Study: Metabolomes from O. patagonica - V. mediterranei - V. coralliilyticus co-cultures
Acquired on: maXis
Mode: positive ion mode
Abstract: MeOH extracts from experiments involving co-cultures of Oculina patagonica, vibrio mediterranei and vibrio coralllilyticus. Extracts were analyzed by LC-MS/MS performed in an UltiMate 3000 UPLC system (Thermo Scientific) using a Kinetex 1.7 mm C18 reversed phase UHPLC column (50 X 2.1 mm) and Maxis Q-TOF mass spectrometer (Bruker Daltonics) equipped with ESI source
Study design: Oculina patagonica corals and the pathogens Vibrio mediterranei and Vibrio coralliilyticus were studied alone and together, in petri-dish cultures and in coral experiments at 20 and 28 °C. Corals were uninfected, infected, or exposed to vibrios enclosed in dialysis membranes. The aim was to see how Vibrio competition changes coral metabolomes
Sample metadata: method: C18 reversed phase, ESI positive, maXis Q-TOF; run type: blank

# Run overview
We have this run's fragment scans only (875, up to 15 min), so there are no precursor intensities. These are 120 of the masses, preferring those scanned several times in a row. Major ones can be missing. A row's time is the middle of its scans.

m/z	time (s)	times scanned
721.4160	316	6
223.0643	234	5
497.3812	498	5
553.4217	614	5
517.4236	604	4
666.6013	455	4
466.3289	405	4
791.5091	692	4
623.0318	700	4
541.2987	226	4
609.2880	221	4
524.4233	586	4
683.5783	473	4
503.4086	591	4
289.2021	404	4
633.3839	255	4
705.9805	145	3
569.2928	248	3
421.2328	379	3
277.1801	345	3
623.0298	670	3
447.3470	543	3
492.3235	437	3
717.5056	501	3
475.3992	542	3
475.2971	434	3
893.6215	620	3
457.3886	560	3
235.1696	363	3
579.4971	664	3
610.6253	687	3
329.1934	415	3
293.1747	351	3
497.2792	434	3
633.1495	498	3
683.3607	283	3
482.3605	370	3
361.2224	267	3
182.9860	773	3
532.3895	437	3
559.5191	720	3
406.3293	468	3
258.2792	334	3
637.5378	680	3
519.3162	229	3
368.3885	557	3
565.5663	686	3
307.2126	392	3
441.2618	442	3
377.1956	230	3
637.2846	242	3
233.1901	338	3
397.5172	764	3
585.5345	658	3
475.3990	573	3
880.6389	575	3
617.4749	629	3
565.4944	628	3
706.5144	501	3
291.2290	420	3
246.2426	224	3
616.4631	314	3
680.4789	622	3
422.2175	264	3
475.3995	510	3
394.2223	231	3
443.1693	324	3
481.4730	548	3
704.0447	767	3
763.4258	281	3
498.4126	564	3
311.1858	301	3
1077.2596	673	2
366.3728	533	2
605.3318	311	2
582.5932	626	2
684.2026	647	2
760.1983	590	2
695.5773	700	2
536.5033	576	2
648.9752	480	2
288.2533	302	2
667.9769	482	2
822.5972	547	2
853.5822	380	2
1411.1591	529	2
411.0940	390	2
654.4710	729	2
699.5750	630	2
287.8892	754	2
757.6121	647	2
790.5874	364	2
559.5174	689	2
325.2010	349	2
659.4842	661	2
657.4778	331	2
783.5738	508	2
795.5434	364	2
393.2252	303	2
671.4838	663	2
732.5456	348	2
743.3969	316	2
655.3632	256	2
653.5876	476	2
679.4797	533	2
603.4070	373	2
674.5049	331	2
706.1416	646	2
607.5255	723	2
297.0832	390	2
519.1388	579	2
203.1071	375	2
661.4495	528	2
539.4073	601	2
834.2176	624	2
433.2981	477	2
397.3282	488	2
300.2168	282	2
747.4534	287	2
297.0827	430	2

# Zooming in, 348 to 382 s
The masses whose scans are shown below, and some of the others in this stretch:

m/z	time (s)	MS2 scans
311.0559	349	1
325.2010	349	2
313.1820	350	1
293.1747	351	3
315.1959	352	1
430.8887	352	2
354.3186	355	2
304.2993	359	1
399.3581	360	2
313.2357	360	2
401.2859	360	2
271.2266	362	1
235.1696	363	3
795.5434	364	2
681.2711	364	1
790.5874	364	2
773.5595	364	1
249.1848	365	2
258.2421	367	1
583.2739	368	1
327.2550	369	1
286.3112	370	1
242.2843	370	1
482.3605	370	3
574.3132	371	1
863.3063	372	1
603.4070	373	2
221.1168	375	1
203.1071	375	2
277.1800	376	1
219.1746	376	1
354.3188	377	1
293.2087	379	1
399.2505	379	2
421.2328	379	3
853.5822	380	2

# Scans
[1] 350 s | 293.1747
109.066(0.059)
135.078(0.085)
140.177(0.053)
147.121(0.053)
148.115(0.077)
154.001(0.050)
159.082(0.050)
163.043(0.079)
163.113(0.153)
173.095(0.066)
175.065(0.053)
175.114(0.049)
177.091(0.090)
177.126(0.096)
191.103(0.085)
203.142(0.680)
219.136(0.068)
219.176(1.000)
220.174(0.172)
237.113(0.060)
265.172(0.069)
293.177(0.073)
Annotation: Ion C17H25O4+, likely [M+H]+ of C17H24O4; structure open.
Fragment ions: 109.066 C7H9O+; 159.082 C11H11O+; 163.113 C11H15O+; 173.095 C12H13O+; 177.091 C11H13O2+; 177.126 C12H17O+; 203.142 C14H19O+ loss of C3H6O3; 219.176 C15H23O+ loss of C2H2O3; 237.113 C13H17O4+ loss of C4H8; 293.177 C17H25O4+ precursor

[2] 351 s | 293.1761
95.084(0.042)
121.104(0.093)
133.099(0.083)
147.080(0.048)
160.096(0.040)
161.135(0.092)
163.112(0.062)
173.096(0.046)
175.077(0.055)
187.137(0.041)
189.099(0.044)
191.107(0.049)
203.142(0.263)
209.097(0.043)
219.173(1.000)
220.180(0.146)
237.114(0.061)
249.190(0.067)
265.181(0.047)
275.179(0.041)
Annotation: Ion formula probably C17H25O4+.
Fragment ions: 147.080 C10H11O+; 163.112 C11H15O+; 173.096 C12H13O+; 175.077 C11H11O2+; 191.107 C12H15O2+; 203.142 C14H19O+ loss of C3H6O3; 209.097 C15H13O+; 219.173 C15H23O+ loss of C2H2O3; 237.114 C13H17O4+ loss of C4H8; 265.181 C16H25O3+ loss of CO

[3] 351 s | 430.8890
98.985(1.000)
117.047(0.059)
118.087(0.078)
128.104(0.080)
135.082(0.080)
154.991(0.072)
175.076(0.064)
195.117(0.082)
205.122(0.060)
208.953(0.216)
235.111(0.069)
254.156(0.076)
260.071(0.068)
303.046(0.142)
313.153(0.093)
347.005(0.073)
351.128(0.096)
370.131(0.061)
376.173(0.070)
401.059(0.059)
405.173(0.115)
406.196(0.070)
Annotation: Fragments with one fitting formula: 135.082 C9H11O+, 118.087 C5H12NO2+.

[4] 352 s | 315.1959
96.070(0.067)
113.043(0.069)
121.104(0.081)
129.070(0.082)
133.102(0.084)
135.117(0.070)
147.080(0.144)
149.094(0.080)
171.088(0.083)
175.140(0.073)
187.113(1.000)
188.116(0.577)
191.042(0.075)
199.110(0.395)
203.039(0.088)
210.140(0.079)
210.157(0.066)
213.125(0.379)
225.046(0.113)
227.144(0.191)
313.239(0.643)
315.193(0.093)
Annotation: Tentatively CC(C)c1ccc2c(c1)C(=O)CC1C(C)(C(=O)O)CCCC21C or a related isomer (C20H26O3, [M+H]+).

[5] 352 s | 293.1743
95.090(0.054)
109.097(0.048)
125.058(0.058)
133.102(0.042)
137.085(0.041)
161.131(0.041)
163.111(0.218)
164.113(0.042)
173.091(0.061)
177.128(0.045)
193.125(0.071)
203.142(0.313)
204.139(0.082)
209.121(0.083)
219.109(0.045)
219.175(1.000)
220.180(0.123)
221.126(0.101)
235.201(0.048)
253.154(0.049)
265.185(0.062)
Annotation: Ion formula probably C17H25O4+.
Fragment ions: 133.102 C10H13+; 161.131 C12H17+; 163.111 C11H15O+; 177.128 C12H17O+; 203.142 C14H19O+ loss of C3H6O3; 219.175 C15H23O+ loss of C2H2O3

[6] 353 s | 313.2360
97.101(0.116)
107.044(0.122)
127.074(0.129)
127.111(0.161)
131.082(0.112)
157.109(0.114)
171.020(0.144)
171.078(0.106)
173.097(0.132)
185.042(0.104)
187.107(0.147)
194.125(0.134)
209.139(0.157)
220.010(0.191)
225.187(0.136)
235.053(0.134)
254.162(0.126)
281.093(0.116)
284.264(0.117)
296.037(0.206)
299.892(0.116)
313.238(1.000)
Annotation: Neutral losses: C3H9N to 254.162. Fragments with one fitting formula: 97.101 C7H13+.

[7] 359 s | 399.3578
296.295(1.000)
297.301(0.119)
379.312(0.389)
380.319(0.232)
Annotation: [M+H]+ of C23H46N2O3; probably pendecamaine, CCCCCCCCCCCCCCCC(=O)NCCC[N+](C)(C)CC(=O)[O-] or a near isomer.
Fragment ions: 296.295 C19H38NO+

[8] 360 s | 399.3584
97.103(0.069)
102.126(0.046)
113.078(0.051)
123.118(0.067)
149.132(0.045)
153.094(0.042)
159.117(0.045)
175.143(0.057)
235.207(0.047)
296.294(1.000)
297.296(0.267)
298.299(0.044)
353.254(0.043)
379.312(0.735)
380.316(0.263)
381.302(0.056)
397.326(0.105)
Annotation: [M+H]+ of C23H46N2O3; probably pendecamaine, CCCCCCCCCCCCCCCC(=O)NCCC[N+](C)(C)CC(=O)[O-] or a near isomer. Some main peaks are unassigned, so the spectrum may be mixed.

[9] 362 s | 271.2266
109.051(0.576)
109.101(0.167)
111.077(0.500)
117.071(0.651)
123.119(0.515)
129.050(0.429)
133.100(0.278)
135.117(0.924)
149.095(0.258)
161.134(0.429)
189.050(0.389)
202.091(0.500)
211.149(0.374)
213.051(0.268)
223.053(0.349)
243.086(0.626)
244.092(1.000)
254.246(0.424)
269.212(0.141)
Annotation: Ion formula probably C16H31O3+. The call may need more than this one scan.

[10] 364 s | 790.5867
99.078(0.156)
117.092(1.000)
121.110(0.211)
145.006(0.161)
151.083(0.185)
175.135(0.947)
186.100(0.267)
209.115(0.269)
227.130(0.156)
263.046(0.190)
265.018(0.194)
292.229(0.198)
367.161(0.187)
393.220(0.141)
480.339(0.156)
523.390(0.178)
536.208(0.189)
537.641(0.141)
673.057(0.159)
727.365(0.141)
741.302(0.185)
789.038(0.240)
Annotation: Ion formula probably C39H84NO14+. The call may need more than this one scan.

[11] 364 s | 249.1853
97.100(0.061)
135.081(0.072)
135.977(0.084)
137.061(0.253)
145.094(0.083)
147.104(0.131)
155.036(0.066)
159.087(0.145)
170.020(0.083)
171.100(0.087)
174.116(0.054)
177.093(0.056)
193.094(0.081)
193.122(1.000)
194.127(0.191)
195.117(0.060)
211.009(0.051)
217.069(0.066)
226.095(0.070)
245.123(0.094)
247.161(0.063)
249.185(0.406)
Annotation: Ion formula probably C16H25O2+.
Candidates for C16H24O2 [M+H]+, with the chance of each: 3',5'-Bis(tert-butyl)-4'-hydroxyacetophenone, CC(=O)c1cc(C(C)(C)C)c(O)c(C(C)(C)C)c1 0.17; 5-tert-butyl-2,2,7-trimethyl-3,4-dihydrochromen-6-ol, Cc1cc2c(c(C(C)(C)C)c1O)CCC(C)(C)O2 0.03; 7-tert-butyl-2,2,8-trimethyl-3,4-dihydrochromen-6-ol, Cc1c2c(cc(O)c1C(C)(C)C)CCC(C)(C)O2 0.03; something else 0.77
Fragment ions: 135.081 C9H11O+; 193.122 C12H17O2+ loss of C4H8; 249.185 C16H25O2+ precursor

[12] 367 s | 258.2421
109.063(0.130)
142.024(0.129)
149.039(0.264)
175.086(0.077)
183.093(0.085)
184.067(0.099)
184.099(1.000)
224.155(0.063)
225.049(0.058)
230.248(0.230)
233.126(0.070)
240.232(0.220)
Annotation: Ion formula probably C15H32NO2+. Some main peaks are unassigned, so the spectrum may be mixed.

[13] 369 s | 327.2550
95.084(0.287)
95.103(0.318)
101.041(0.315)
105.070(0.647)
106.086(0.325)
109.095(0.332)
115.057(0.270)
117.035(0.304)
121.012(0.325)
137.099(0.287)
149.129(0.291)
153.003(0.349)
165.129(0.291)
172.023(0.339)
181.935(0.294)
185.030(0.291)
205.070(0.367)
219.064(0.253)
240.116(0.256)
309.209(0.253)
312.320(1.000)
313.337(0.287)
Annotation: Fragments with one fitting formula: 165.129 C11H17O+, 106.086 C4H12NO2+, 105.070 C8H9+.

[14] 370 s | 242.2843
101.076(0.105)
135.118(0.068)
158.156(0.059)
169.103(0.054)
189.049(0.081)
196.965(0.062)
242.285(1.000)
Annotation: Ion formula probably C16H36N+.

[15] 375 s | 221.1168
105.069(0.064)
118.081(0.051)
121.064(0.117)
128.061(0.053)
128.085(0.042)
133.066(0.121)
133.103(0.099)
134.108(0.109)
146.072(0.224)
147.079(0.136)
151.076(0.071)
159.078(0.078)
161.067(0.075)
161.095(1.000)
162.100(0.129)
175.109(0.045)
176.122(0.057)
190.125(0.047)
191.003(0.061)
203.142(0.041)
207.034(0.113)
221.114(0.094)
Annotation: Ion C13H17O3+, likely [M+H]+ of C13H16O3; structure open.
Fragment ions: 121.064 C8H9O+; 133.066 C9H9O+ loss of C4H8O2; 151.076 C9H11O2+ loss of C4H6O; 161.095 C11H13O+ loss of C2H4O2

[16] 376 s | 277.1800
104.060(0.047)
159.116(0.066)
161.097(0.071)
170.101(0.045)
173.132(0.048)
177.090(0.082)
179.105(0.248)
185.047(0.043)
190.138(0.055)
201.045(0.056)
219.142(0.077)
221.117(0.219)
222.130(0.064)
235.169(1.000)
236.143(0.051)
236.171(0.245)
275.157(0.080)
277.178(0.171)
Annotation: Composition C17H25O3+; not identified further.
Candidates for C17H24O3 [M+H]+, with the chance of each: CC(=O)OC=C1C=C(C(C)(C)C)C(=O)C(C(C)(C)C)=C1 0.26; (3,6-ditert-butyl-2-formylphenyl) acetate, CC(=O)Oc1c(C(C)(C)C)ccc(C(C)(C)C)c1C=O 0.03; something else 0.71
Fragment ions: 159.116 C12H15+; 161.097 C11H13O+; 173.132 C13H17+; 177.090 C11H13O2+; 179.105 C11H15O2+ loss of C6H10O; 221.117 C13H17O3+ loss of C4H8; 235.169 C15H23O2+ loss of C2H2O; 277.178 C17H25O3+ precursor

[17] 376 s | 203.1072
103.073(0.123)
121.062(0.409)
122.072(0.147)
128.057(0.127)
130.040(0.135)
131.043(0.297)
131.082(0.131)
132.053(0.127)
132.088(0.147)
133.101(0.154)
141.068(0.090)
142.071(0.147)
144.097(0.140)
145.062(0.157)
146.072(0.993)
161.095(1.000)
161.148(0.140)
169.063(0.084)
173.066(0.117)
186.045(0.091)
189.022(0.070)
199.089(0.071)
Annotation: Ion C13H15O2+, likely [M+H]+ of C13H14O2; structure open.
Fragment ions: 133.101 C10H13+ loss of C3H2O2; 161.095 C11H13O+ loss of C2H2O

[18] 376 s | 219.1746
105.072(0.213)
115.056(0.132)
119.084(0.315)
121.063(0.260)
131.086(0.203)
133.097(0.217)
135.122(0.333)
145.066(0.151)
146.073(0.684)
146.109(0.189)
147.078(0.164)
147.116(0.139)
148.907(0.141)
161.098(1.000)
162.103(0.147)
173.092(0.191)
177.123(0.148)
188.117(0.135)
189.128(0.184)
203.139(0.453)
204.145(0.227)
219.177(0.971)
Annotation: Fragments with one fitting formula: 131.086 C10H11+.

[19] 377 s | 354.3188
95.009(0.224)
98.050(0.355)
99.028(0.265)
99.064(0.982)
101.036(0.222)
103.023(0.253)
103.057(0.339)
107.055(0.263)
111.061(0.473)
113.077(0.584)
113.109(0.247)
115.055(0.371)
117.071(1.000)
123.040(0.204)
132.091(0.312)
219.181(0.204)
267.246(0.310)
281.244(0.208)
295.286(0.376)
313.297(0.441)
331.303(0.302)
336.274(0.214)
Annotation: Fragments with one fitting formula: 117.071 C9H9+, 115.055 C9H7+.

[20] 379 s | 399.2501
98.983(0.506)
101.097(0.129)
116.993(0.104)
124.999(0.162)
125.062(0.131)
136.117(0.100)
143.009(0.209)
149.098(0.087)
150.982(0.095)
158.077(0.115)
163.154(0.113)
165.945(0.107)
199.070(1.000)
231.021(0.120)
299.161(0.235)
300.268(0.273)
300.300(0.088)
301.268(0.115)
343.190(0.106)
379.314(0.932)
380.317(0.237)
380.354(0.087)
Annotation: Ion formula probably C18H40O7P+. Some main peaks are unassigned, so the spectrum may be mixed.

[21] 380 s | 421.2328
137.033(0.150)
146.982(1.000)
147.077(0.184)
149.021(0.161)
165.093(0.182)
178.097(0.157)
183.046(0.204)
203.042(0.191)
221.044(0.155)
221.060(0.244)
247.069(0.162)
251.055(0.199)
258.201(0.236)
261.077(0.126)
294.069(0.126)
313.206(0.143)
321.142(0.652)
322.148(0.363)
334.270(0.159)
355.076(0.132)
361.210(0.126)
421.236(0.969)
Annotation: [M+Na]+ of C18H39O7P; best candidate, uncertain: Tri(butoxyethyl)phosphate, CCCCOCCOP(=O)(OCCOCCCC)OCCOCCCC.

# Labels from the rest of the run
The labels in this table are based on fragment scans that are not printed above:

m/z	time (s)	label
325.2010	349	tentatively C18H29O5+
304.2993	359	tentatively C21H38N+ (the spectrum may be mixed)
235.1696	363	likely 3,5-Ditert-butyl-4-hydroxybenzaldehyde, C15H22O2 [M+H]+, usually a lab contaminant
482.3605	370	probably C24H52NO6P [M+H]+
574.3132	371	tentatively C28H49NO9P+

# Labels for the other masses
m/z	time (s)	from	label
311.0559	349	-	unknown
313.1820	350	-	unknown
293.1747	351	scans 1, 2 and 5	probably C17H24O4 [M+H]+
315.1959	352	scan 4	tentatively CC(C)c1ccc2c(c1)C(=O)CC1C(C)(C(=O)O)CCCC21C or an isomer, C20H26O3 [M+H]+
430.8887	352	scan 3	unknown
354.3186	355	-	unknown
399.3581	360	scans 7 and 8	likely pendecamaine or an isomer, C23H46N2O3 [M+H]+, usually a lab contaminant
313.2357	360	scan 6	unknown
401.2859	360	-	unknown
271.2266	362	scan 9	tentatively C16H31O3+
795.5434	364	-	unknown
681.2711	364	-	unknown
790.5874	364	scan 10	tentatively C39H84NO14+
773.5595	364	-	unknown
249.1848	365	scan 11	tentatively C16H25O2+
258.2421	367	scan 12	tentatively C15H32NO2+ (the spectrum may be mixed)
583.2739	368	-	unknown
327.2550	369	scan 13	unknown
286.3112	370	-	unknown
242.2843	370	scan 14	tentatively C16H36N+
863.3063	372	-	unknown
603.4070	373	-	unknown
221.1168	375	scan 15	probably C13H16O3 [M+H]+
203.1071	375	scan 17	probably C13H14O2 [M+H]+
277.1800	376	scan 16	C17H25O3+
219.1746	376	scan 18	unknown
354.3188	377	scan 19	unknown
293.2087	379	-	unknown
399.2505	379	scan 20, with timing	probably [M+H]+ of the molecule that gives 421.2328 (tentatively Tri(butoxyethyl)phosphate), usually a lab contaminant
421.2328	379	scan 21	tentatively Tri(butoxyethyl)phosphate, C18H39O7P [M+Na]+, usually a lab contaminant
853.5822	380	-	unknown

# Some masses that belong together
- At 379 s, 2 masses probably come from one molecule, tentatively Tri(butoxyethyl)phosphate (C18H39O7P), usually a lab contaminant: 421.2328 [M+Na]+ and 399.2505 [M+H]+.